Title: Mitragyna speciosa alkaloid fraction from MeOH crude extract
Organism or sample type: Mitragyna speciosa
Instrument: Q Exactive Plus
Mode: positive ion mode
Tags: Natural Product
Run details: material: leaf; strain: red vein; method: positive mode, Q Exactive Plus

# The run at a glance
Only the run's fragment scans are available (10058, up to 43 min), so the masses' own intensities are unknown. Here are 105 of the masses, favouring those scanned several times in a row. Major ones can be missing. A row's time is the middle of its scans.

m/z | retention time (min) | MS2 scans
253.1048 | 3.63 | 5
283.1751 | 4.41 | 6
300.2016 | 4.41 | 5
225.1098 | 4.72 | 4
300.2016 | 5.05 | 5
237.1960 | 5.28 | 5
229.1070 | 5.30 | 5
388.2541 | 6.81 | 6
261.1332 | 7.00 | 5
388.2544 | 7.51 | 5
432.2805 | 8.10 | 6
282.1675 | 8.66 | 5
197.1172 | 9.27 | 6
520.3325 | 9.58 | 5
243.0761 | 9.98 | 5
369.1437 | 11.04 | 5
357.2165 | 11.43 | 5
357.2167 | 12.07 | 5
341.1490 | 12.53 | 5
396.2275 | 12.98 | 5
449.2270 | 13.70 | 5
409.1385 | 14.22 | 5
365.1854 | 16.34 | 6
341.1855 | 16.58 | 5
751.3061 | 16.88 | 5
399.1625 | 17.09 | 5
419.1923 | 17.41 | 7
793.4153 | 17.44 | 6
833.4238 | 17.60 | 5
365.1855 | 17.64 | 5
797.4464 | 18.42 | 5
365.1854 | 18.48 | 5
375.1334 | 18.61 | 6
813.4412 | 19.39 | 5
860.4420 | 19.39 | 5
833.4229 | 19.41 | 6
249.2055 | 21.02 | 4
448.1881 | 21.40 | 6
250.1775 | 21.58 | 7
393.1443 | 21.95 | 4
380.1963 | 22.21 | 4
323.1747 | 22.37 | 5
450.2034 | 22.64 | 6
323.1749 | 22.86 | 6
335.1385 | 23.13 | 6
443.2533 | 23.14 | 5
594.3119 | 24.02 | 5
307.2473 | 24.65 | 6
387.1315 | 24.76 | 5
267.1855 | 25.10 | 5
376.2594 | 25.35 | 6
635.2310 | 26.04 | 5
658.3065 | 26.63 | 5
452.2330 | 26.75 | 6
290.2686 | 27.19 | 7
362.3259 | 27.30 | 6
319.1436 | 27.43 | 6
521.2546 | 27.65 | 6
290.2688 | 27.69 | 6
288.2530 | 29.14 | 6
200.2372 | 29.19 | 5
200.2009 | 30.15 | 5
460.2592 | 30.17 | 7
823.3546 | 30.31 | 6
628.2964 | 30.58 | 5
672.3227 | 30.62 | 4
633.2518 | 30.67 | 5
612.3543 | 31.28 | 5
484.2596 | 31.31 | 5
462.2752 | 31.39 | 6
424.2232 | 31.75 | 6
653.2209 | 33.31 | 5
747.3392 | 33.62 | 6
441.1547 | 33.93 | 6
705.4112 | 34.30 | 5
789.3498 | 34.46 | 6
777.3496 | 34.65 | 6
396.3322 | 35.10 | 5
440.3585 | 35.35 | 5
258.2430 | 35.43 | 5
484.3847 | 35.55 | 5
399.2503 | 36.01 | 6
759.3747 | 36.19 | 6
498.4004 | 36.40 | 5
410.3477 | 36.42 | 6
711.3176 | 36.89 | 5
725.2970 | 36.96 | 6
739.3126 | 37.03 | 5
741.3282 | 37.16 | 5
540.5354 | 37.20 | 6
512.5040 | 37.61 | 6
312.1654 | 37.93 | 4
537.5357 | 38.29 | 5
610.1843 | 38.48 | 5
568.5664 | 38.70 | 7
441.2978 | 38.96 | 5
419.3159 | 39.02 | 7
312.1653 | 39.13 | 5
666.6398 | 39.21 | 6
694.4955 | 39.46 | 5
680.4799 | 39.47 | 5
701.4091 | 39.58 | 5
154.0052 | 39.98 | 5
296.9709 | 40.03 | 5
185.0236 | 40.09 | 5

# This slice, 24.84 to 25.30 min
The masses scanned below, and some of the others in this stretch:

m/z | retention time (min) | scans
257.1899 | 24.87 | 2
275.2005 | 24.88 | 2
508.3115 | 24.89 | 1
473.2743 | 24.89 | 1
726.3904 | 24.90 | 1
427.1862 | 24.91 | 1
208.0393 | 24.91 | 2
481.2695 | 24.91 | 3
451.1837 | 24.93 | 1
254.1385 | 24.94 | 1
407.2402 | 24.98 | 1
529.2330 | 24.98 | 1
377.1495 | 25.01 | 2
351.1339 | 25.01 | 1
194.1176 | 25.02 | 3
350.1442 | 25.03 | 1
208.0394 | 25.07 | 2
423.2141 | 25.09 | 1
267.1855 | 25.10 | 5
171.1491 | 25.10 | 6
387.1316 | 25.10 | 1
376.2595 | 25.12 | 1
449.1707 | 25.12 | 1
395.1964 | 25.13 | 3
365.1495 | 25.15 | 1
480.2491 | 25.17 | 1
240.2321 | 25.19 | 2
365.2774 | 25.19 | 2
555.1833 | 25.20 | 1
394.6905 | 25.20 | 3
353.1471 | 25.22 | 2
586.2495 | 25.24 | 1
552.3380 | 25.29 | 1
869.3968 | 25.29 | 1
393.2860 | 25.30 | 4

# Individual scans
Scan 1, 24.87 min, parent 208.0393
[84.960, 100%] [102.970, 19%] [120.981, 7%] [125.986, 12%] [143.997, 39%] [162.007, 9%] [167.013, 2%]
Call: Reads as calcium adduct ion (CaC7H10N3O2+). Confidence 0.80.

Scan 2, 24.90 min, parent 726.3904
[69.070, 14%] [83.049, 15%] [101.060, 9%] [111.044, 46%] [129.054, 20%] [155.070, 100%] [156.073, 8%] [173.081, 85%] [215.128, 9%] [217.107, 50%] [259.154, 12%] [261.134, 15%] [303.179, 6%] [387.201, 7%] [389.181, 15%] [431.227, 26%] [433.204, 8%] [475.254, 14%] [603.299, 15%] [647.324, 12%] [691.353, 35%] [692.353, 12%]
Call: Losses from the precursor: H2O + NH3 to 691.353. Candidate ion formulas, none certain: C33H60NO16+, score 0.58. The first would be C33H56O16 as [M+NH4]+. Assuming C33H60NO16+: assigned product ions: 692.353 C32H54NO15+, 691.353 C33H55O15+, 647.324 C31H51O14+, 475.254 C23H39O10+, 431.227 C21H35O9+, 389.181 C18H29O9+, 387.201 C19H31O8+, 303.179 C15H27O6+, 261.134 C12H21O6+, 259.154 C13H23O5+, 217.107 C10H17O5+, 215.128 C11H19O4+, 173.081 C8H13O4+, 155.070 C8H11O3+, 129.054 C6H9O3+, 111.044 C6H7O2+, 101.060 C5H9O2+, 83.049 C5H7O+, 69.070 C5H9+. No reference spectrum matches.

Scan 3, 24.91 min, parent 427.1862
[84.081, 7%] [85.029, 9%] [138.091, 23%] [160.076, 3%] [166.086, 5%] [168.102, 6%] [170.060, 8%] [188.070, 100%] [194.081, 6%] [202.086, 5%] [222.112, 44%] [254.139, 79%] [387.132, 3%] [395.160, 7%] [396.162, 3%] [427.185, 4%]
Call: C23H27N2O6+; most likely C23H26N2O6 as [M+H]+. No structure assigned. Confidence 0.82.
Peak formulas, by exact mass:
  m/z 427.185 C23H27N2O6+ precursor
  m/z 395.160 C22H23N2O5+
  m/z 254.139 C13H20NO4+
  m/z 222.112 C12H16NO3+
  m/z 202.086 C12H12NO2+
  m/z 194.081 C10H12NO3+
  m/z 188.070 C11H10NO2+
  m/z 170.060 C11H8NO+
  m/z 168.102 C9H14NO2+
  m/z 166.086 C9H12NO2+
  m/z 138.091 C8H12NO+
  m/z 85.029 C4H5O2+
  m/z 84.081 C5H10N+

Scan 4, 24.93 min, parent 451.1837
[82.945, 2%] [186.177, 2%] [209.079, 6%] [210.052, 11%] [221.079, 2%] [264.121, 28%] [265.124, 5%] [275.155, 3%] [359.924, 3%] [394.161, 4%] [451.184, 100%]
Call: C23H28N2NaO6+; most likely C23H28N2O6 as [M+Na]+. No structure assigned. This ion alone may not settle the call. Confidence 0.88.
Peak formulas, by exact mass:
  m/z 451.184 C23H28N2NaO6+ precursor
  m/z 394.161 C21H25NNaO5+
  m/z 275.155 C19H19N2+
  m/z 264.121 C12H19NNaO4+
  m/z 221.079 C10H14NaO4+
  m/z 210.052 C11H9NNaO2+
  m/z 209.079 C9H14NaO4+

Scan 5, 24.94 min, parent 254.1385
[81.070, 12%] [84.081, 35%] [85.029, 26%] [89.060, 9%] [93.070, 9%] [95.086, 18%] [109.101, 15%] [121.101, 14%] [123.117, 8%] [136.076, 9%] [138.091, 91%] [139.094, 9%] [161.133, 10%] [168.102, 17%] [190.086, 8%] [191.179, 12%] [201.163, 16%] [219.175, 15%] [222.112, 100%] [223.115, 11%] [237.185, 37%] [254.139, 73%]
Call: Ion formula probably C13H20NO4+. Confidence 0.80.
Peak formulas, by exact mass:
  m/z 254.139 C13H20NO4+ precursor
  m/z 222.112 C12H16NO3+
  m/z 190.086 C11H12NO2+
  m/z 168.102 C9H14NO2+
  m/z 161.133 C12H17+
  m/z 138.091 C8H12NO+
  m/z 136.076 C8H10NO+
  m/z 123.117 C9H15+
  m/z 121.101 C9H13+
  m/z 109.101 C8H13+
  m/z 95.086 C7H11+
  m/z 93.070 C7H9+
  m/z 89.060 C4H9O2+
  m/z 85.029 C4H5O2+
  m/z 84.081 C5H10N+
  m/z 81.070 C6H9+

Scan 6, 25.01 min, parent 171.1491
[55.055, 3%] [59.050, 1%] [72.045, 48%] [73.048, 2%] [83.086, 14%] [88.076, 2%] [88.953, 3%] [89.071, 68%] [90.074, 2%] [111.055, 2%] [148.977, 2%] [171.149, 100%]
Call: C9H19N2O+; most likely C9H18N2O as [M+H]+. No structure assigned. Confidence 0.90.
Structure candidates for C9H18N2O [M+H]+, most likely first:
  3-Cyclohexyl-1,1-dimethylurea, CN(C)C(=O)NC1CCCCC1 (14%)
  none of these (86%)
Peak formulas, by exact mass:
  m/z 171.149 C9H19N2O+ precursor
  m/z 89.071 C3H9N2O+
  m/z 83.086 C6H11+
  m/z 72.045 C3H6NO+
  m/z 55.055 C4H7+

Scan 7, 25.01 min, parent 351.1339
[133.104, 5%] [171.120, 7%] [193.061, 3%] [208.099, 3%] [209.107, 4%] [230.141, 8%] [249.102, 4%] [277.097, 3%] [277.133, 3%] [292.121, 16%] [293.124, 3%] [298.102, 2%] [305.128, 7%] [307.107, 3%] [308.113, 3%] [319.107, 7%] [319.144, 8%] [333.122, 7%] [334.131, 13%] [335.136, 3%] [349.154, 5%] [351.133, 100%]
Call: Ion formula probably C20H19N2O4+. Confidence 0.82.
Peak formulas, by exact mass:
  m/z 351.133 C20H19N2O4+ precursor
  m/z 334.131 C20H18N2O3+•
  m/z 333.122 C20H17N2O3+
  m/z 319.107 C19H15N2O3+
  m/z 307.107 C18H15N2O3+
  m/z 305.128 C19H17N2O2+
  m/z 292.121 C18H16N2O2+•
  m/z 277.133 C18H17N2O+
  m/z 277.097 C17H13N2O2+
  m/z 249.102 C16H13N2O+
  m/z 209.107 C14H13N2+
  m/z 208.099 C14H12N2+•
  m/z 193.061 C9H9N2O3+

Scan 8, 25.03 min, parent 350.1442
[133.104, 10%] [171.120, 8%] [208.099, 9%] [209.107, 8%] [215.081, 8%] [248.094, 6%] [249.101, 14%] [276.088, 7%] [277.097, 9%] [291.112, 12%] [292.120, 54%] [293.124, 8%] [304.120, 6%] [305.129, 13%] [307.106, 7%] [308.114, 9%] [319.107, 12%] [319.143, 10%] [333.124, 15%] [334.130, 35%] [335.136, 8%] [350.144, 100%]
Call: Formula: undetermined. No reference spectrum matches.

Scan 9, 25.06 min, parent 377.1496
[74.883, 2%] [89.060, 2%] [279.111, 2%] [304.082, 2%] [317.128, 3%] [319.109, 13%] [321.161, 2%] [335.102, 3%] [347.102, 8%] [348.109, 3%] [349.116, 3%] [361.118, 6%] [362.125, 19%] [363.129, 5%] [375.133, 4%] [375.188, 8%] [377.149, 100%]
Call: Ion formula probably C22H21N2O4+. Confidence 0.69.
Peak formulas, by exact mass:
  m/z 377.149 C22H21N2O4+ precursor
  m/z 362.125 C21H18N2O4+•
  m/z 361.118 C21H17N2O4+
  m/z 349.116 C20H17N2O4+
  m/z 348.109 C20H16N2O4+•
  m/z 347.102 C20H15N2O4+
  m/z 335.102 C19H15N2O4+
  m/z 321.161 C20H21N2O2+
  m/z 319.109 C19H15N2O3+
  m/z 317.128 C20H17N2O2+

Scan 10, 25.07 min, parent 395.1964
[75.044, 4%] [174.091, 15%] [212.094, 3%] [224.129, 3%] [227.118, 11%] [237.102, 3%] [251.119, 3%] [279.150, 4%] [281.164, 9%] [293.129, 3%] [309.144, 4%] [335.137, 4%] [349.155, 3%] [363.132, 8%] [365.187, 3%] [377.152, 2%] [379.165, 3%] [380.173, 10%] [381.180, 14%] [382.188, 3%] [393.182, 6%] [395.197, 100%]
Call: C23H27N2O4+; most likely C23H26N2O4 as [M+H]+. No structure assigned. Confidence 0.85.
Peak formulas, by exact mass:
  m/z 395.197 C23H27N2O4+ precursor
  m/z 382.188 C22H26N2O4+•
  m/z 381.180 C22H25N2O4+
  m/z 380.173 C22H24N2O4+•
  m/z 379.165 C22H23N2O4+
  m/z 365.187 C22H25N2O3+
  m/z 349.155 C21H21N2O3+
  m/z 335.137 C20H19N2O3+
  m/z 293.129 C18H17N2O2+
  m/z 281.164 C18H21N2O+
  m/z 279.150 C18H19N2O+
  m/z 251.119 C16H15N2O+
  m/z 237.102 C15H13N2O+
  m/z 227.118 C14H15N2O+
  m/z 224.129 C12H18NO3+
  m/z 212.094 C13H12N2O+•
  m/z 174.091 C11H12NO+
  m/z 75.044 C3H7O2+

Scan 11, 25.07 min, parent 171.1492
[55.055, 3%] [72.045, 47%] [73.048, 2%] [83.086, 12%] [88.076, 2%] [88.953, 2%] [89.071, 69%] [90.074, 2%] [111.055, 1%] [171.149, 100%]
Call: C9H19N2O+; most likely C9H18N2O as [M+H]+. No structure assigned. Confidence 0.90.
Structure candidates for C9H18N2O [M+H]+, most likely first:
  3-Cyclohexyl-1,1-dimethylurea, CN(C)C(=O)NC1CCCCC1 (14%)
  none of these (86%)
Peak formulas, by exact mass:
  m/z 171.149 C9H19N2O+ precursor
  m/z 89.071 C3H9N2O+
  m/z 83.086 C6H11+
  m/z 72.045 C3H6NO+
  m/z 55.055 C4H7+

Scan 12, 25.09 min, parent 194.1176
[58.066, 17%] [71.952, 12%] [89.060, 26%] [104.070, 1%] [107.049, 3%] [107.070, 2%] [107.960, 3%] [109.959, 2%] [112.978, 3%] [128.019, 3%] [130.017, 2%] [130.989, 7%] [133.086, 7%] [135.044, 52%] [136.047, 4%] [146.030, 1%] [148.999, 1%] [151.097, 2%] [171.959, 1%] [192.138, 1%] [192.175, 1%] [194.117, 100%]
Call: Ion formula probably C11H16NO2+. The call may need more than this one scan. Confidence 0.82.
Structure candidates, most likely first:
  (4-carboxyphenyl)methyl-trimethylazanium, C[N+](C)(C)Cc1ccc(C(=O)O)cc1 as [M]+ (18%)
  (3-carboxyphenyl)methyl-trimethylazanium, C[N+](C)(C)Cc1cccc(C(=O)O)c1 as [M]+ (13%)
  1,3-Benzodioxolylbutanamine, CCC(N)Cc1ccc2c(c1)OCO2 as [M+H]+ (4%)
  none of these (65%)
Peak formulas, by exact mass:
  m/z 194.117 C11H16NO2+ precursor
  m/z 135.044 C8H7O2+
  m/z 107.049 C7H7O+
  m/z 58.066 C3H8N+

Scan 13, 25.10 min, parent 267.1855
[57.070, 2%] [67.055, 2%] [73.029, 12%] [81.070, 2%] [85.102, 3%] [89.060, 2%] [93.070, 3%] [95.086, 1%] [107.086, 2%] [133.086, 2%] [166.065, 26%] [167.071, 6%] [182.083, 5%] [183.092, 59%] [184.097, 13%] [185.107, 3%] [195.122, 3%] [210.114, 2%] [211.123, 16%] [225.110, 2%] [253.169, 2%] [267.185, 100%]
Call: Composition C18H23N2+; not identified further. Confidence 1.00.
Structure candidates for C18H22N2 [M+H]+, most likely first:
  CC(C)CC(C)N=C1C=CC(=Nc2ccccc2)C=C1 (29%)
  CCC(C)C(C)N=C1C=CC(=Nc2ccccc2)C=C1 (4%)
  none of these (67%)
Peak formulas, by exact mass:
  m/z 267.185 C18H23N2+ precursor
  m/z 211.123 C14H15N2+
  m/z 185.107 C12H13N2+
  m/z 183.092 C12H11N2+
  m/z 166.065 C12H8N+
  m/z 93.070 C7H9+
  m/z 85.102 C6H13+

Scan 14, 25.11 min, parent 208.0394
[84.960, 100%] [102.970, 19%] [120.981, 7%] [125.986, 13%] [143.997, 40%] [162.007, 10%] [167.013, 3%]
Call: Reads as calcium adduct ion (CaC7H10N3O2+). Confidence 0.80.

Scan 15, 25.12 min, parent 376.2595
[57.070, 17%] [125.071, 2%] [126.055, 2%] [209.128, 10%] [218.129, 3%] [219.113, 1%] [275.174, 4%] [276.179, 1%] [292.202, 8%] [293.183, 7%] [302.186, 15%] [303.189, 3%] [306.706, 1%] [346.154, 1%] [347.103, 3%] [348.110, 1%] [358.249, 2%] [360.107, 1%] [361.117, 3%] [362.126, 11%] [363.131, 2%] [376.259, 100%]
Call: [M+H]+ of C21H33N3O3; best candidate, uncertain: CC(C)(C)C(=O)Nc1cc(NC(=O)C(C)(C)C)cc(NC(=O)C(C)(C)C)c1. Confidence 0.70. Likely class: Benzene and substituted derivatives. This scan alone may not settle the call.
Structure candidates for C21H33N3O3 [M+H]+, most likely first:
  CC(C)(C)C(=O)Nc1cc(NC(=O)C(C)(C)C)cc(NC(=O)C(C)(C)C)c1 (70%)
  none of these (30%)
Peak formulas, by exact mass:
  m/z 376.259 C21H34N3O3+ precursor
  m/z 358.249 C21H32N3O2+
  m/z 302.186 C17H24N3O2+
  m/z 292.202 C16H26N3O2+
  m/z 275.174 C16H23N2O2+
  m/z 219.113 C12H15N2O2+
  m/z 218.129 C12H16N3O+
  m/z 209.128 C11H17N2O2+
  m/z 126.055 C6H8NO2+
  m/z 125.071 C6H9N2O+
  m/z 57.070 C4H9+

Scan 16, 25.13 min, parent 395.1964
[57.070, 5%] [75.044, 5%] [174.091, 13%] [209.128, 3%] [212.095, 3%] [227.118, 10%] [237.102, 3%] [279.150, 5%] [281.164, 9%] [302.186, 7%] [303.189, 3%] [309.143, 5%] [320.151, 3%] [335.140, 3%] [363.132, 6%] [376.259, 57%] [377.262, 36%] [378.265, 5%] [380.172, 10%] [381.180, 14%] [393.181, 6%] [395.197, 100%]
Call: C23H27N2O4+; most likely C23H26N2O4 as [M+H]+. No structure assigned.

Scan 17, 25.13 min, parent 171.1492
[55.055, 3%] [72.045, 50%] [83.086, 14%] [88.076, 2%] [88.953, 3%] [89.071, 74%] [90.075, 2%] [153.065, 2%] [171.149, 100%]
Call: C9H19N2O+; most likely C9H18N2O as [M+H]+. No structure assigned. Confidence 0.90.
Structure candidates for C9H18N2O [M+H]+, most likely first:
  3-Cyclohexyl-1,1-dimethylurea, CN(C)C(=O)NC1CCCCC1 (14%)
  none of these (86%)
Peak formulas, by exact mass:
  m/z 171.149 C9H19N2O+ precursor
  m/z 89.071 C3H9N2O+
  m/z 83.086 C6H11+
  m/z 72.045 C3H6NO+
  m/z 55.055 C4H7+

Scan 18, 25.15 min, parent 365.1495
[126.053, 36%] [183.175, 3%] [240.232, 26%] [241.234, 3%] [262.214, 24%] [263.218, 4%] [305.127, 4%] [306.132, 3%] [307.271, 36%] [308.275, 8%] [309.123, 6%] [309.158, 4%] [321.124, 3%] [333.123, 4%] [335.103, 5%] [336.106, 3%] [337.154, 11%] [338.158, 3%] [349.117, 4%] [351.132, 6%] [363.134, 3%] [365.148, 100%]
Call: Composition C21H21N2O4+; not identified further. This scan alone may not settle the call.

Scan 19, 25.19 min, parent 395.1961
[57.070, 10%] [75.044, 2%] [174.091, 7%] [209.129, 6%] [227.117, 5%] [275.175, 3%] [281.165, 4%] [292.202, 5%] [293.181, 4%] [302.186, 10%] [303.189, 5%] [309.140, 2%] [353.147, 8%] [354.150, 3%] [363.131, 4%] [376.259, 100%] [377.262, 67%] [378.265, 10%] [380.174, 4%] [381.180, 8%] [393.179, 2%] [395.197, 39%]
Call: Composition C23H27N2O4+; not identified further. This scan alone may not settle the call. Much of the strong signal is not assigned to this ion.

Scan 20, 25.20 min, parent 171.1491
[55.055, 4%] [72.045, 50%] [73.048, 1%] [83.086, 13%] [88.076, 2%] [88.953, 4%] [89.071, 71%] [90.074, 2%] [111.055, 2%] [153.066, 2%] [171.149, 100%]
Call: C9H19N2O+; most likely C9H18N2O as [M+H]+. No structure assigned. Confidence 0.90.
Structure candidates for C9H18N2O [M+H]+, most likely first:
  3-Cyclohexyl-1,1-dimethylurea, CN(C)C(=O)NC1CCCCC1 (14%)
  none of these (86%)
Peak formulas, by exact mass:
  m/z 171.149 C9H19N2O+ precursor
  m/z 89.071 C3H9N2O+
  m/z 83.086 C6H11+
  m/z 72.045 C3H6NO+
  m/z 55.055 C4H7+

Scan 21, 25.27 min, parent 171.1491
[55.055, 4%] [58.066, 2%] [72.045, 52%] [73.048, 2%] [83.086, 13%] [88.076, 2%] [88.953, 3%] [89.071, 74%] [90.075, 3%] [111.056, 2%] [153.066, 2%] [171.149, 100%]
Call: C9H19N2O+; most likely C9H18N2O as [M+H]+. No structure assigned. Confidence 0.89.
Structure candidates for C9H18N2O [M+H]+, most likely first:
  3-Cyclohexyl-1,1-dimethylurea, CN(C)C(=O)NC1CCCCC1 (14%)
  none of these (86%)
Peak formulas, by exact mass:
  m/z 171.149 C9H19N2O+ precursor
  m/z 89.071 C3H9N2O+
  m/z 83.086 C6H11+
  m/z 72.045 C3H6NO+
  m/z 55.055 C4H7+

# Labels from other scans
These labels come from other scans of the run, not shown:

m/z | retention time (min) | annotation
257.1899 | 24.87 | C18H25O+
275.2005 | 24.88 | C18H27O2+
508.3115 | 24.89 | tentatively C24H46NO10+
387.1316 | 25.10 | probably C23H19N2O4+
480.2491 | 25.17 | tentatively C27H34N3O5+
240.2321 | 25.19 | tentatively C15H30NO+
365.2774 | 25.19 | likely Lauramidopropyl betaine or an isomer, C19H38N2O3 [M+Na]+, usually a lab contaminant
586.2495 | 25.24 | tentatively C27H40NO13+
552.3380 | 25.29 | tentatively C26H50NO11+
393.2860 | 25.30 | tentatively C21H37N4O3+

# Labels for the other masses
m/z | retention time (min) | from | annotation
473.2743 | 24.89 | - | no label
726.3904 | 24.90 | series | probably an ethoxylated polymer, in a series with steps of C2H4O
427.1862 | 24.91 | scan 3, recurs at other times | probably C23H26N2O6 [M+H]+ (perhaps background, or a peak's tail)
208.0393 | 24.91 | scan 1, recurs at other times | probably a calcium adduct ion (perhaps background, or a peak's tail)
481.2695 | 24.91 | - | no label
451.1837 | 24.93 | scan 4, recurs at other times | probably C23H28N2O6 [M+Na]+ (perhaps background, or a peak's tail)
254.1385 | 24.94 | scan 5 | tentatively C13H20NO4+
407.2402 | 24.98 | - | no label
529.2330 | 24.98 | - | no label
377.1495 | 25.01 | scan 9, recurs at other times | tentatively C22H21N2O4+ (perhaps background, or a peak's tail)
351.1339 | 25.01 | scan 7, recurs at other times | tentatively C20H19N2O4+ (perhaps background, or a peak's tail)
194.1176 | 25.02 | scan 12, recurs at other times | tentatively C11H16NO2+ (perhaps background, or a peak's tail)
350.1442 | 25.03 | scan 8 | no label
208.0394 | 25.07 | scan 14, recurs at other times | probably a calcium adduct ion (perhaps background, or a peak's tail)
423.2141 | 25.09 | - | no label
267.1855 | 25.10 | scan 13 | C18H23N2+
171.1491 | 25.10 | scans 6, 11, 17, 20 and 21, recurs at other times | probably C9H18N2O [M+H]+ (perhaps background, or a peak's tail)
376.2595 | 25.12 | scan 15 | tentatively CC(C)(C)C(=O)Nc1cc(NC(=O)C(C)(C)C)cc(NC(=O)C(C)(C)C)c1, C21H33N3O3 [M+H]+, usually a lab contaminant
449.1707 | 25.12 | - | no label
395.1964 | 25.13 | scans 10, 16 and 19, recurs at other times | probably C23H26N2O4 [M+H]+ (perhaps background, or a peak's tail)
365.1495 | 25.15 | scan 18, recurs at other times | probably C21H21N2O4+ (perhaps background, or a peak's tail)
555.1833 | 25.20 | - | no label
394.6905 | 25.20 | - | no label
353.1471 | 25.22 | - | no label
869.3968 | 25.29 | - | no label